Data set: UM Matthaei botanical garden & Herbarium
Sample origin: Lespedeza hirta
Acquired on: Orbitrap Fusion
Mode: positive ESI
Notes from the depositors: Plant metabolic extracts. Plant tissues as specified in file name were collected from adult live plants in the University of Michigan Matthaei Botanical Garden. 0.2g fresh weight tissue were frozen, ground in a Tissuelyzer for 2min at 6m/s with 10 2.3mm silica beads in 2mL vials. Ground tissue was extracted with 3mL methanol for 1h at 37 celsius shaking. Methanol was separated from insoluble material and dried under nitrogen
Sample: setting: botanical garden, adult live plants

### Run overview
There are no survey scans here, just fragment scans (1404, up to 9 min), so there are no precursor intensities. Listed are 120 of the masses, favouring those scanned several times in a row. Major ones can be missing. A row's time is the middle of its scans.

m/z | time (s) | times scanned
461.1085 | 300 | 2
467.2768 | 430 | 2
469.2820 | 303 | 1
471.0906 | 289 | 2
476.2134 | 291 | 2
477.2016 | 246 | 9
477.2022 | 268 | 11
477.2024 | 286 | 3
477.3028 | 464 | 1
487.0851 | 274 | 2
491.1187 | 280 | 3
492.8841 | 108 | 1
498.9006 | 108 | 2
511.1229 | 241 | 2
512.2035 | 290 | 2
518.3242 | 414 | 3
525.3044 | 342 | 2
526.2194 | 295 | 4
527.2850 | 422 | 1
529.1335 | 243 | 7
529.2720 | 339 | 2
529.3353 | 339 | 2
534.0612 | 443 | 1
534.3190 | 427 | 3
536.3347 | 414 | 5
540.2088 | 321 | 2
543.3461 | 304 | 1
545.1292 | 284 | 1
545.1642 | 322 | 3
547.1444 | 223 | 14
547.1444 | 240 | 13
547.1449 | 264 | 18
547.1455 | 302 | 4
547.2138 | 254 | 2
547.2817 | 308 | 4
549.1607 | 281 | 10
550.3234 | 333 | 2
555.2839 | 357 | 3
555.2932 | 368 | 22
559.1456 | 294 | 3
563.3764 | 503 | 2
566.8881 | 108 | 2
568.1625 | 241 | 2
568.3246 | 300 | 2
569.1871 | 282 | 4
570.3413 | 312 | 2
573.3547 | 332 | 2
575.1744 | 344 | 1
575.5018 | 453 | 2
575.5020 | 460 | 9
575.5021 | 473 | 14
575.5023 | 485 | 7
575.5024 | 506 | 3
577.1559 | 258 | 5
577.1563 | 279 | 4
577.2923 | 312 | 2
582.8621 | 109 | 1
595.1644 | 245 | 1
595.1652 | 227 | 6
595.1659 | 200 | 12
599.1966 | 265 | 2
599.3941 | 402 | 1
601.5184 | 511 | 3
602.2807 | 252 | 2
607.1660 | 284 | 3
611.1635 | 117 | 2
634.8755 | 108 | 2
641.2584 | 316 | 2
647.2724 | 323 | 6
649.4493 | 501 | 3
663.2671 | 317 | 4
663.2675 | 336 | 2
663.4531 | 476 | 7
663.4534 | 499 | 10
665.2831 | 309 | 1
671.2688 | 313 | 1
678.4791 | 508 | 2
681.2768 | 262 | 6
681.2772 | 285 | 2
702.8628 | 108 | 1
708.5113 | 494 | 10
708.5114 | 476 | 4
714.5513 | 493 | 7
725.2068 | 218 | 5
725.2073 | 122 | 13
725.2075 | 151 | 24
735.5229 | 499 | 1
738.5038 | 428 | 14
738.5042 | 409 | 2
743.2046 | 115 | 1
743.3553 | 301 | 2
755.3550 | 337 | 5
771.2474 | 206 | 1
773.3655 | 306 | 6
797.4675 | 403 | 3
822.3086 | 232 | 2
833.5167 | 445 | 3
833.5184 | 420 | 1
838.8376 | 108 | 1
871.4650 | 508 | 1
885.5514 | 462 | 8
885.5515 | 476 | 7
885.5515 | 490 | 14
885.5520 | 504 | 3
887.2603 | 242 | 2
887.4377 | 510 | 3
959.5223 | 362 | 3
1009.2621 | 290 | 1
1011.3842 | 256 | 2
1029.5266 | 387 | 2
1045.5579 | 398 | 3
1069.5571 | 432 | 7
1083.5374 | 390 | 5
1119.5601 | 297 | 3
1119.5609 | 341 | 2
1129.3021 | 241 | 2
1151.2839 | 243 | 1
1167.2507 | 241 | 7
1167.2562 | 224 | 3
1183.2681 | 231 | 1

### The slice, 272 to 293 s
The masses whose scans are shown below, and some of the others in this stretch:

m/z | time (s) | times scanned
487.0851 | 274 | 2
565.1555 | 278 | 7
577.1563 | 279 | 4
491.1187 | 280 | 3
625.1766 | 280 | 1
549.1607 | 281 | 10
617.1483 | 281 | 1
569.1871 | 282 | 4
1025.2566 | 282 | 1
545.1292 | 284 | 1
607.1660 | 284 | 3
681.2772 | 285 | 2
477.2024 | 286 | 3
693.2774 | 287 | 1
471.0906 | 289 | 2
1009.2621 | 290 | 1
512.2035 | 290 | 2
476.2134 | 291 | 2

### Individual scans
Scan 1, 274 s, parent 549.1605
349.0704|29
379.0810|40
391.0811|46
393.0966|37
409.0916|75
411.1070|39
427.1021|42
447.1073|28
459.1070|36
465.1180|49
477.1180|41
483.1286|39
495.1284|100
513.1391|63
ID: Likely formula C26H28O13 ([M+H]+, ion C26H29O13+).
Fragment ions:
- 411.1070 = C22H19O8+
- 427.1021 = C22H19O9+
- 447.1073 = C25H19O8+
- 459.1070 = C26H19O8+
- 465.1180 = C25H21O9+
- 477.1180 = C26H21O9+
- 483.1286 = C25H23O10+
- 495.1284 = C26H23O10+ loss of 3 H2O
- 513.1391 = C26H25O11+ loss of 2 H2O

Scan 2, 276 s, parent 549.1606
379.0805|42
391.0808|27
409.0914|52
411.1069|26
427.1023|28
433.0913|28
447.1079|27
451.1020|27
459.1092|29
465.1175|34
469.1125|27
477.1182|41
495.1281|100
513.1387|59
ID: Likely formula C26H28O13 ([M+H]+, ion C26H29O13+).
Fragment ions:
- 411.1069 = C22H19O8+
- 427.1023 = C22H19O9+
- 433.0913 = C24H17O8+
- 447.1079 = C25H19O8+
- 451.1020 = C24H19O9+
- 459.1092 = C26H19O8+
- 465.1175 = C25H21O9+
- 469.1125 = C24H21O10+
- 477.1182 = C26H21O9+
- 495.1281 = C26H23O10+ loss of 3 H2O
- 513.1387 = C26H25O11+ loss of 2 H2O

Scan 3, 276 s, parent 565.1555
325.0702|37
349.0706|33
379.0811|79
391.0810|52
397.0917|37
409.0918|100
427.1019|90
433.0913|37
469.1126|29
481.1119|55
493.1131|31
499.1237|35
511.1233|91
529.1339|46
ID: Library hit: Isoschaftoside; C26H28O14; [M+H]+; O=c1cc(-c2ccc(O)cc2)oc2c(C3OC(CO)C(O)C(O)C3O)c(O)c(C3OCC(O)C(O)C3O)c(O)c12. Alternative with the same formula: Schaftoside (O=c1cc(-c2ccc(O)cc2)oc2c(C3OCC(O)C(O)C3O)c(O)c(C3OC(CO)C(O)C(O)C3O)c(O)c12).
Fragment ions:
- 325.0702 = C18H13O6+
- 397.0917 = C21H17O8+
- 427.1019 = C22H19O9+
- 433.0913 = C24H17O8+
- 469.1126 = C24H21O10+
- 481.1119 = C25H21O10+
- 493.1131 = C26H21O10+
- 499.1237 = C25H23O11+
- 511.1233 = C26H23O11+ loss of 3 H2O
- 529.1339 = C26H25O12+ loss of 2 H2O

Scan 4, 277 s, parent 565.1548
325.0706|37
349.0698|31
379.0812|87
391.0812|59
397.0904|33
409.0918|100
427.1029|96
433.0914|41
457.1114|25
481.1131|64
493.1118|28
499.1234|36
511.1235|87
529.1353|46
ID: Neutral formula C26H28O14 ([M+H]+); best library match Isoschaftoside, SMILES O=c1cc(-c2ccc(O)cc2)oc2c(C3OC(CO)C(O)C(O)C3O)c(O)c(C3OCC(O)C(O)C3O)c(O)c12. Alternative with the same formula: Schaftoside (O=c1cc(-c2ccc(O)cc2)oc2c(C3OCC(O)C(O)C3O)c(O)c(C3OC(CO)C(O)C(O)C3O)c(O)c12).
Fragment ions:
- 325.0706 = C18H13O6+
- 427.1029 = C22H19O9+
- 433.0914 = C24H17O8+
- 481.1131 = C25H21O10+
- 493.1118 = C26H21O10+
- 499.1234 = C25H23O11+
- 511.1235 = C26H23O11+ loss of 3 H2O
- 529.1353 = C26H25O12+ loss of 2 H2O

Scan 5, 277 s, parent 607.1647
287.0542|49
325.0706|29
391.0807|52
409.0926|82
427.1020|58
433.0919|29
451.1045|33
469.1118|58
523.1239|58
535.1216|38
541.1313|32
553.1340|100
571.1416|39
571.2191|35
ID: Likely formula C28H30O15 ([M+H]+, ion C28H31O15+).
Possible structures for C28H30O15 [M+H]+ (probability):
- 0.26 Vicenin-1 6''-O-acetate, CC(=O)OCC1OC(c2c(O)c(C3OCC(O)C(O)C3O)c(O)c3c(=O)cc(-c4ccc(O)cc4)oc23)C(O)C(O)C1O
- 0.74 none of these
Fragment ions:
- 287.0542 = C15H11O6+
- 325.0706 = C18H13O6+
- 409.0926 = C22H17O8+
- 427.1020 = C22H19O9+
- 469.1118 = C24H21O10+
- 523.1239 = C27H23O11+
- 553.1340 = C28H25O12+ loss of 3 H2O

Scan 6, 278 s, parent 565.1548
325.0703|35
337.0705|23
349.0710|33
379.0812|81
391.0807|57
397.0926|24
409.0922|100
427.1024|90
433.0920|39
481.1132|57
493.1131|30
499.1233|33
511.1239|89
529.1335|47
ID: Isoschaftoside, C26H28O14, [M+H]+, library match (level 2). SMILES O=c1cc(-c2ccc(O)cc2)oc2c(C3OC(CO)C(O)C(O)C3O)c(O)c(C3OCC(O)C(O)C3O)c(O)c12 Stereochemistry is not determined.
Fragment ions:
- 325.0703 = C18H13O6+
- 337.0705 = C19H13O6+
- 397.0926 = C21H17O8+
- 427.1024 = C22H19O9+
- 433.0920 = C24H17O8+
- 481.1132 = C25H21O10+
- 493.1131 = C26H21O10+
- 499.1233 = C25H23O11+
- 511.1239 = C26H23O11+ loss of 3 H2O
- 529.1335 = C26H25O12+ loss of 2 H2O

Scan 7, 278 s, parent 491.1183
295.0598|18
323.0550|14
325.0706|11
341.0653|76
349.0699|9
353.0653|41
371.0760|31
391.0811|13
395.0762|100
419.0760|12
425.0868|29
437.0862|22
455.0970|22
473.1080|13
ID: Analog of Swertiajaponin (COc1cc2oc(-c3ccc(O)c(O)c3)cc(=O)c2c(O)c1C1OC(CO)C(O)C(O)C1O); mass difference +27.9949, +CO. So [M+H]+ of C23H22O12. The scaffold is a hypothesis.
Fragment ions:
- 323.0550 = C18H11O6+
- 325.0706 = C18H13O6+
- 341.0653 = C18H13O7+
- 353.0653 = C19H13O7+
- 371.0760 = C19H15O8+
- 391.0811 = C22H15O7+
- 395.0762 = C21H15O8+
- 419.0760 = C23H15O8+
- 425.0868 = C22H17O9+
- 437.0862 = C23H17O9+ loss of 3 H2O
- 455.0970 = C23H19O10+ loss of 2 H2O
- 473.1080 = C23H21O11+ loss of H2O

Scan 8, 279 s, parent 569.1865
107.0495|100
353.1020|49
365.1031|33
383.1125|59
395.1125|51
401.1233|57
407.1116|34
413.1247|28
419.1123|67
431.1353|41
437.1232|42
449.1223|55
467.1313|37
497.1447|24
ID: Likely formula C26H32O14 ([M+H]+, ion C26H33O14+).
Fragment ions:
- 107.0495 = C7H7O+
- 401.1233 = C21H21O8+
- 407.1116 = C23H19O7+
- 419.1123 = C24H19O7+
- 431.1353 = C22H23O9+
- 437.1232 = C24H21O8+
- 449.1223 = C25H21O8+
- 497.1447 = C26H25O10+

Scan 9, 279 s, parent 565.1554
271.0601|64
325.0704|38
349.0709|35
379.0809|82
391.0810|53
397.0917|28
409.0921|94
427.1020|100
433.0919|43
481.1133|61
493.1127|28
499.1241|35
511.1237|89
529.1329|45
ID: Level 2: Isoschaftoside | C26H28O14 | [M+H]+ | O1C(CO)C(O)C(O)C(O)C1c1c(O)c(C2OCC(O)C(O)C2O)c(O)c2c(=O)cc(-c3ccc(O)cc3)oc12 Ambiguous: Schaftoside (O=c1cc(-c2ccc(O)cc2)oc2c(C3OCC(O)C(O)C3O)c(O)c(C3OC(CO)C(O)C(O)C3O)c(O)c12) fits too.
Fragment ions:
- 271.0601 = C15H11O5+
- 325.0704 = C18H13O6+
- 397.0917 = C21H17O8+
- 427.1020 = C22H19O9+
- 433.0919 = C24H17O8+
- 481.1133 = C25H21O10+
- 493.1127 = C26H21O10+
- 499.1241 = C25H23O11+
- 511.1237 = C26H23O11+ loss of 3 H2O
- 529.1329 = C26H25O12+ loss of 2 H2O

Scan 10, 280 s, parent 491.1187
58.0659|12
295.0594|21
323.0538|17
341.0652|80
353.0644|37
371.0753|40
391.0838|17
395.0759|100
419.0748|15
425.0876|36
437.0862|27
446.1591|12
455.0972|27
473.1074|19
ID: Likely formula C23H22O12 ([M+H]+, ion C23H23O12+).
Fragment ions:
- 295.0594 = C17H11O5+
- 341.0652 = C18H13O7+
- 371.0753 = C19H15O8+
- 395.0759 = C21H15O8+
- 425.0876 = C22H17O9+
- 437.0862 = C23H17O9+ loss of 3 H2O
- 455.0972 = C23H19O10+ loss of 2 H2O
- 473.1074 = C23H21O11+ loss of H2O

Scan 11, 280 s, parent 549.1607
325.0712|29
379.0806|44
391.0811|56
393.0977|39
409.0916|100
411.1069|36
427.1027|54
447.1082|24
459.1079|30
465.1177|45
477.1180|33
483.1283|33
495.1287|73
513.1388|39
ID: Likely formula C26H28O13 ([M+H]+, ion C26H29O13+). Class: Flavonoids.
Fragment ions:
- 325.0712 = C18H13O6+
- 411.1069 = C22H19O8+
- 427.1027 = C22H19O9+
- 447.1082 = C25H19O8+
- 459.1079 = C26H19O8+
- 465.1177 = C25H21O9+
- 477.1180 = C26H21O9+
- 483.1283 = C25H23O10+
- 495.1287 = C26H23O10+ loss of 3 H2O
- 513.1388 = C26H25O11+ loss of 2 H2O

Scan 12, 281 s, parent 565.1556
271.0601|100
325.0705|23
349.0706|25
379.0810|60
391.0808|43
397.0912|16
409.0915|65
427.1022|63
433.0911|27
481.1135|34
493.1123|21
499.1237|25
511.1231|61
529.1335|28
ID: Likely formula C26H28O14 ([M+H]+, ion C26H29O14+).
Fragment ions:
- 271.0601 = C15H11O5+
- 325.0705 = C18H13O6+
- 397.0912 = C21H17O8+
- 427.1022 = C22H19O9+
- 433.0911 = C24H17O8+
- 481.1135 = C25H21O10+
- 493.1123 = C26H21O10+
- 499.1237 = C25H23O11+
- 511.1231 = C26H23O11+ loss of 3 H2O
- 529.1335 = C26H25O12+ loss of 2 H2O

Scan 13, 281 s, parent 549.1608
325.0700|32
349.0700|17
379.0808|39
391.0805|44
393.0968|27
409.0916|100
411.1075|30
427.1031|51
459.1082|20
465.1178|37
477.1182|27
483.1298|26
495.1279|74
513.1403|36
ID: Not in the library, but it fragments like Isoschaftoside (O=c1cc(-c2ccc(O)cc2)oc2c(C3OC(CO)C(O)C(O)C3O)c(O)c(C3OCC(O)C(O)C3O)c(O)c12) offset by -15.9949 = -O. That gives C26H28O13 ([M+H]+). The link is tentative.
Fragment ions:
- 325.0700 = C18H13O6+
- 411.1075 = C22H19O8+
- 427.1031 = C22H19O9+
- 459.1082 = C26H19O8+
- 465.1178 = C25H21O9+
- 477.1182 = C26H21O9+
- 483.1298 = C25H23O10+
- 495.1279 = C26H23O10+ loss of 3 H2O
- 513.1403 = C26H25O11+ loss of 2 H2O

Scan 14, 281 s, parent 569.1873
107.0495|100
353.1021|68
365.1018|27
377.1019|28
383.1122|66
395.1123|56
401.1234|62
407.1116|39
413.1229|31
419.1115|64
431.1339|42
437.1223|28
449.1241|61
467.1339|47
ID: Best ion formula, uncertain: C26H33O14+. This scan alone may not settle the call.
Fragment ions:
- 107.0495 = C7H7O+
- 401.1234 = C21H21O8+
- 407.1116 = C23H19O7+
- 419.1115 = C24H19O7+
- 431.1339 = C22H23O9+
- 437.1223 = C24H21O8+
- 449.1241 = C25H21O8+
- 467.1339 = C25H23O9+

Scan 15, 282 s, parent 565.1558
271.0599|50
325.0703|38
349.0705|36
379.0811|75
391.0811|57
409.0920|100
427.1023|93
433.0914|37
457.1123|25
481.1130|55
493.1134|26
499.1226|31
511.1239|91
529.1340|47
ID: C26H28O14, seen as [M+H]+. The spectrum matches Isoschaftoside, O=c1cc(-c2ccc(O)cc2)oc2c(C3OC(CO)C(O)C(O)C3O)c(O)c(C3OCC(O)C(O)C3O)c(O)c12 (MSI level 2). Could also be Schaftoside (O=c1cc(-c2ccc(O)cc2)oc2c(C3OCC(O)C(O)C3O)c(O)c(C3OC(CO)C(O)C(O)C3O)c(O)c12).
Fragment ions:
- 271.0599 = C15H11O5+
- 325.0703 = C18H13O6+
- 427.1023 = C22H19O9+
- 433.0914 = C24H17O8+
- 457.1123 = C23H21O10+
- 481.1130 = C25H21O10+
- 493.1134 = C26H21O10+
- 499.1226 = C25H23O11+
- 511.1239 = C26H23O11+ loss of 3 H2O
- 529.1340 = C26H25O12+ loss of 2 H2O

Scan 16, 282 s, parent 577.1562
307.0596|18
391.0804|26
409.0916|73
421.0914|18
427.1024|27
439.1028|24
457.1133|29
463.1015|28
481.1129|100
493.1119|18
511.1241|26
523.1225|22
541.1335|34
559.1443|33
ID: Composition C27H29O14+; not identified further.
Possible structures for C27H30O15 [M+H-H2O]+ (probability):
- 0.20 Vicenin 2, O=c1cc(-c2ccc(O)cc2)oc2c(C3OC(CO)C(O)C(O)C3O)c(O)c(C3OC(CO)C(O)C(O)C3O)c(O)c12
- 0.06 O=c1c(-c2ccc(O)cc2)coc2c(C3OC(CO)C(O)C(O)C3O)c(O)c(C3OC(CO)C(O)C(O)C3O)c(O)c12
- 0.74 none of these
Fragment ions:
- 307.0596 = C18H11O5+
- 409.0916 = C22H17O8+
- 427.1024 = C22H19O9+
- 439.1028 = C23H19O9+
- 457.1133 = C23H21O10+
- 463.1015 = C25H19O9+
- 481.1129 = C25H21O10+
- 493.1119 = C26H21O10+
- 511.1241 = C26H23O11+
- 523.1225 = C27H23O11+ loss of 3 H2O
- 541.1335 = C27H25O12+ loss of 2 H2O
- 559.1443 = C27H27O13+ loss of H2O

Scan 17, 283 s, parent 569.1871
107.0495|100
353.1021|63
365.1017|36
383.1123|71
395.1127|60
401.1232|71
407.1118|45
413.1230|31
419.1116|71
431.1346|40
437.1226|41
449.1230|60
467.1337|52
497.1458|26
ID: Likely formula C26H32O14 ([M+H]+, ion C26H33O14+). This scan alone may not settle the call.
Fragment ions:
- 107.0495 = C7H7O+
- 401.1232 = C21H21O8+
- 407.1118 = C23H19O7+
- 419.1116 = C24H19O7+
- 431.1346 = C22H23O9+
- 437.1226 = C24H21O8+
- 449.1230 = C25H21O8+
- 467.1337 = C25H23O9+
- 497.1458 = C26H25O10+

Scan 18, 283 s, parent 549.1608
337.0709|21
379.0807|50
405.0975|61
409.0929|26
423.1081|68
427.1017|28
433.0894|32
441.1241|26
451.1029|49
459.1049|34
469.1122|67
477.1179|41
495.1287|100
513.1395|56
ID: Level 3: related to the [M+H]+ ion of Isoviolanthin, CC1OC(c2c(O)c(C3OC(CO)C(O)C(O)C3O)c3oc(-c4ccc(O)cc4)cc(=O)c3c2O)C(O)C(O)C1O, with -CH2O (-30.0106 Da). Ion C26H29O13+, neutral C26H28O13. The formula is firmer than the structure.
Fragment ions:
- 337.0709 = C19H13O6+
- 405.0975 = C23H17O7+
- 423.1081 = C23H19O8+
- 427.1017 = C22H19O9+
- 451.1029 = C24H19O9+
- 469.1122 = C24H21O10+
- 477.1179 = C26H21O9+
- 495.1287 = C26H23O10+ loss of 3 H2O
- 513.1395 = C26H25O11+ loss of 2 H2O

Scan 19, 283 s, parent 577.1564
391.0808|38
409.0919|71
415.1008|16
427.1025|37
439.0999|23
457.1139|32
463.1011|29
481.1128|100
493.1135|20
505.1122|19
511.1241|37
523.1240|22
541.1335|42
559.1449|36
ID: Composition C27H29O14+; not identified further.
Possible structures for C27H30O15 [M+H-H2O]+ (probability):
- 0.20 Vicenin 2, O=c1cc(-c2ccc(O)cc2)oc2c(C3OC(CO)C(O)C(O)C3O)c(O)c(C3OC(CO)C(O)C(O)C3O)c(O)c12
- 0.06 O=c1c(-c2ccc(O)cc2)coc2c(C3OC(CO)C(O)C(O)C3O)c(O)c(C3OC(CO)C(O)C(O)C3O)c(O)c12
- 0.74 none of these
Fragment ions:
- 409.0919 = C22H17O8+
- 427.1025 = C22H19O9+
- 457.1139 = C23H21O10+
- 463.1011 = C25H19O9+
- 481.1128 = C25H21O10+
- 493.1135 = C26H21O10+
- 505.1122 = C27H21O10+
- 511.1241 = C26H23O11+
- 523.1240 = C27H23O11+ loss of 3 H2O
- 541.1335 = C27H25O12+ loss of 2 H2O
- 559.1449 = C27H27O13+ loss of H2O

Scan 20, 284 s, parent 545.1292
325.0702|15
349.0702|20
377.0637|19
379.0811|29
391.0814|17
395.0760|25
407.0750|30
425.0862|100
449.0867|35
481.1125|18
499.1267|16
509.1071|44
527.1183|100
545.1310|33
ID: Best ion formula, uncertain: C26H25O13+.
Fragment ions:
- 325.0702 = C18H13O6+
- 349.0702 = C20H13O6+
- 379.0811 = C21H15O7+
- 391.0814 = C22H15O7+
- 395.0760 = C21H15O8+
- 407.0750 = C22H15O8+
- 425.0862 = C22H17O9+
- 449.0867 = C24H17O9+
- 481.1125 = C25H21O10+ loss of CH2O2 + H2O
- 509.1071 = C26H21O11+ loss of 2 H2O
- 527.1183 = C26H23O12+ loss of H2O
- 545.1310 = C26H25O13+ (precursor)

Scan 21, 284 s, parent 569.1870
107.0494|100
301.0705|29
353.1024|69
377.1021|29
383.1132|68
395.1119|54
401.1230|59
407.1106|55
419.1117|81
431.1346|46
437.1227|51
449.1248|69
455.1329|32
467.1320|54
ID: Likely formula C26H32O14 ([M+H]+, ion C26H33O14+).
Fragment ions:
- 107.0494 = C7H7O+
- 301.0705 = C16H13O6+
- 401.1230 = C21H21O8+
- 419.1117 = C24H19O7+
- 431.1346 = C22H23O9+
- 437.1227 = C24H21O8+
- 449.1248 = C25H21O8+
- 455.1329 = C24H23O9+

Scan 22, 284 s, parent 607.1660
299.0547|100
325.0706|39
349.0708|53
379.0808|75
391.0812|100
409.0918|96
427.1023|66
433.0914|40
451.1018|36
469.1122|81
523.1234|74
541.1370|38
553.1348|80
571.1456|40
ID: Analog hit: Isoschaftoside | O=c1cc(-c2ccc(O)cc2)oc2c(C3OC(CO)C(O)C(O)C3O)c(O)c(C3OCC(O)C(O)C3O)c(O)c12 | [M+H]+ | delta +42.0106 | +C2H2O. Likely C28H30O15, observed as [M+H]+. The link is tentative.
Fragment ions:
- 325.0706 = C18H13O6+
- 349.0708 = C20H13O6+
- 379.0808 = C21H15O7+
- 409.0918 = C22H17O8+
- 427.1023 = C22H19O9+
- 469.1122 = C24H21O10+
- 523.1234 = C27H23O11+
- 553.1348 = C28H25O12+ loss of 3 H2O
- 571.1456 = C28H27O13+ loss of 2 H2O

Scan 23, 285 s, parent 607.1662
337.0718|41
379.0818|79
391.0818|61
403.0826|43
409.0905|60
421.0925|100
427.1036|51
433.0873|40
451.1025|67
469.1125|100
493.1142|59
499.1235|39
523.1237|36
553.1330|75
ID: Likely formula C28H30O15 ([M+H]+, ion C28H31O15+). Class: Flavonoids.
Fragment ions:
- 337.0718 = C19H13O6+
- 379.0818 = C21H15O7+
- 427.1036 = C22H19O9+
- 469.1125 = C24H21O10+
- 493.1142 = C26H21O10+
- 499.1235 = C25H23O11+
- 523.1237 = C27H23O11+
- 553.1330 = C28H25O12+ loss of 3 H2O

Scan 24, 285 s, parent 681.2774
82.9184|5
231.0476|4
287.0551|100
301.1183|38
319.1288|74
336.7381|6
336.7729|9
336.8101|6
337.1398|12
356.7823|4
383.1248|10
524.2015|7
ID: Formula candidates: C37H42N2NaO9+ 0.30. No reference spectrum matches.

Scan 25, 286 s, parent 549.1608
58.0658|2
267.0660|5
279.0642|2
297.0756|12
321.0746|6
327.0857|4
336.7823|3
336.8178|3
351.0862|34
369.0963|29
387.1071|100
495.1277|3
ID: Likely formula C26H28O13 ([M+H]+, ion C26H29O13+).
Fragment ions:
- 267.0660 = C16H11O4+
- 297.0756 = C17H13O5+
- 351.0862 = C20H15O6+
- 369.0963 = C20H17O7+
- 387.1071 = C20H19O8+

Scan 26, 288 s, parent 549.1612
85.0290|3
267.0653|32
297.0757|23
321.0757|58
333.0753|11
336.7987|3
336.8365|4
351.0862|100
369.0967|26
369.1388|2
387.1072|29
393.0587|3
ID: [M+H]+ of C26H28O13; a weak lead is O=c1cc(-c2ccccc2)oc2c(OC3OC(CO)C(O)C(O)C3O)cc(C3OCC(O)C(O)C3O)c(O)c12 or something close to it.
Fragment ions:
- 267.0653 = C16H11O4+
- 297.0757 = C17H13O5+
- 321.0757 = C19H13O5+
- 351.0862 = C20H15O6+
- 369.0967 = C20H17O7+
- 387.1072 = C20H19O8+

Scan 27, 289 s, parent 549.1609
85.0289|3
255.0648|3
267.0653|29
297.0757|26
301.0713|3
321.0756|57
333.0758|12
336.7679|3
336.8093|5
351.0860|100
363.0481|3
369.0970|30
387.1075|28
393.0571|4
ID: [M+H]+ of C26H28O13; a weak lead is O=c1cc(-c2ccccc2)oc2c(OC3OC(CO)C(O)C(O)C3O)cc(C3OCC(O)C(O)C3O)c(O)c12 or something close to it. Class: Flavonoids.
Fragment ions:
- 267.0653 = C16H11O4+
- 297.0757 = C17H13O5+
- 321.0756 = C19H13O5+
- 351.0860 = C20H15O6+
- 369.0970 = C20H17O7+
- 387.1075 = C20H19O8+

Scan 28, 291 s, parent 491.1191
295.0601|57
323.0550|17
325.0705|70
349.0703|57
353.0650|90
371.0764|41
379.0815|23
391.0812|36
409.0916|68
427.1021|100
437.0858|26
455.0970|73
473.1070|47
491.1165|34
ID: Composition C23H23O12+; not identified further.
Fragment ions:
- 295.0601 = C17H11O5+
- 323.0550 = C18H11O6+
- 325.0705 = C18H13O6+
- 349.0703 = C20H13O6+
- 353.0650 = C19H13O7+
- 371.0764 = C19H15O8+
- 379.0815 = C21H15O7+
- 391.0812 = C22H15O7+
- 409.0916 = C22H17O8+
- 427.1021 = C22H19O9+ loss of CH2O2 + H2O
- 437.0858 = C23H17O9+ loss of 3 H2O
- 455.0970 = C23H19O10+ loss of 2 H2O
- 473.1070 = C23H21O11+ loss of H2O
- 491.1165 = C23H23O12+ (precursor)

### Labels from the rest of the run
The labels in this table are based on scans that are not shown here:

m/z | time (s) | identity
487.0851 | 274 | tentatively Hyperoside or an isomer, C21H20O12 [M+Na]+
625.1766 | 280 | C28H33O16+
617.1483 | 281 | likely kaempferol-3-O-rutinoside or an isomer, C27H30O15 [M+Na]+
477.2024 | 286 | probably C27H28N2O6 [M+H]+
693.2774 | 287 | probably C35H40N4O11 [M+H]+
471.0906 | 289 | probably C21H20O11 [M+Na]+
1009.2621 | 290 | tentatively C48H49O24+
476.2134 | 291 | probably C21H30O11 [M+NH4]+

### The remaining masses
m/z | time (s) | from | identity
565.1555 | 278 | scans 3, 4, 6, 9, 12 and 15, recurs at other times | putatively Isoschaftoside or an isomer, C26H28O14 [M+H]+ (perhaps background, or a peak's tail)
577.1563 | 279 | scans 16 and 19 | C27H29O14+
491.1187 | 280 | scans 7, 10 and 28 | probably C23H22O12 [M+H]+
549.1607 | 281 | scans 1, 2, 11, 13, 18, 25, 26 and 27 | tentatively O=c1cc(-c2ccccc2)oc2c(OC3OC(CO)C(O)C(O)C3O)cc(C3OCC(O)C(O)C3O)c(O)c12 or an isomer, C26H28O13 [M+H]+
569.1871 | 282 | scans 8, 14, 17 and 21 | probably C26H32O14 [M+H]+
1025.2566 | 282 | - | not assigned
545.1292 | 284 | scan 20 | tentatively C26H25O13+
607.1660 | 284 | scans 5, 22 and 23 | probably C28H30O15 [M+H]+
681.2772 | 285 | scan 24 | not assigned
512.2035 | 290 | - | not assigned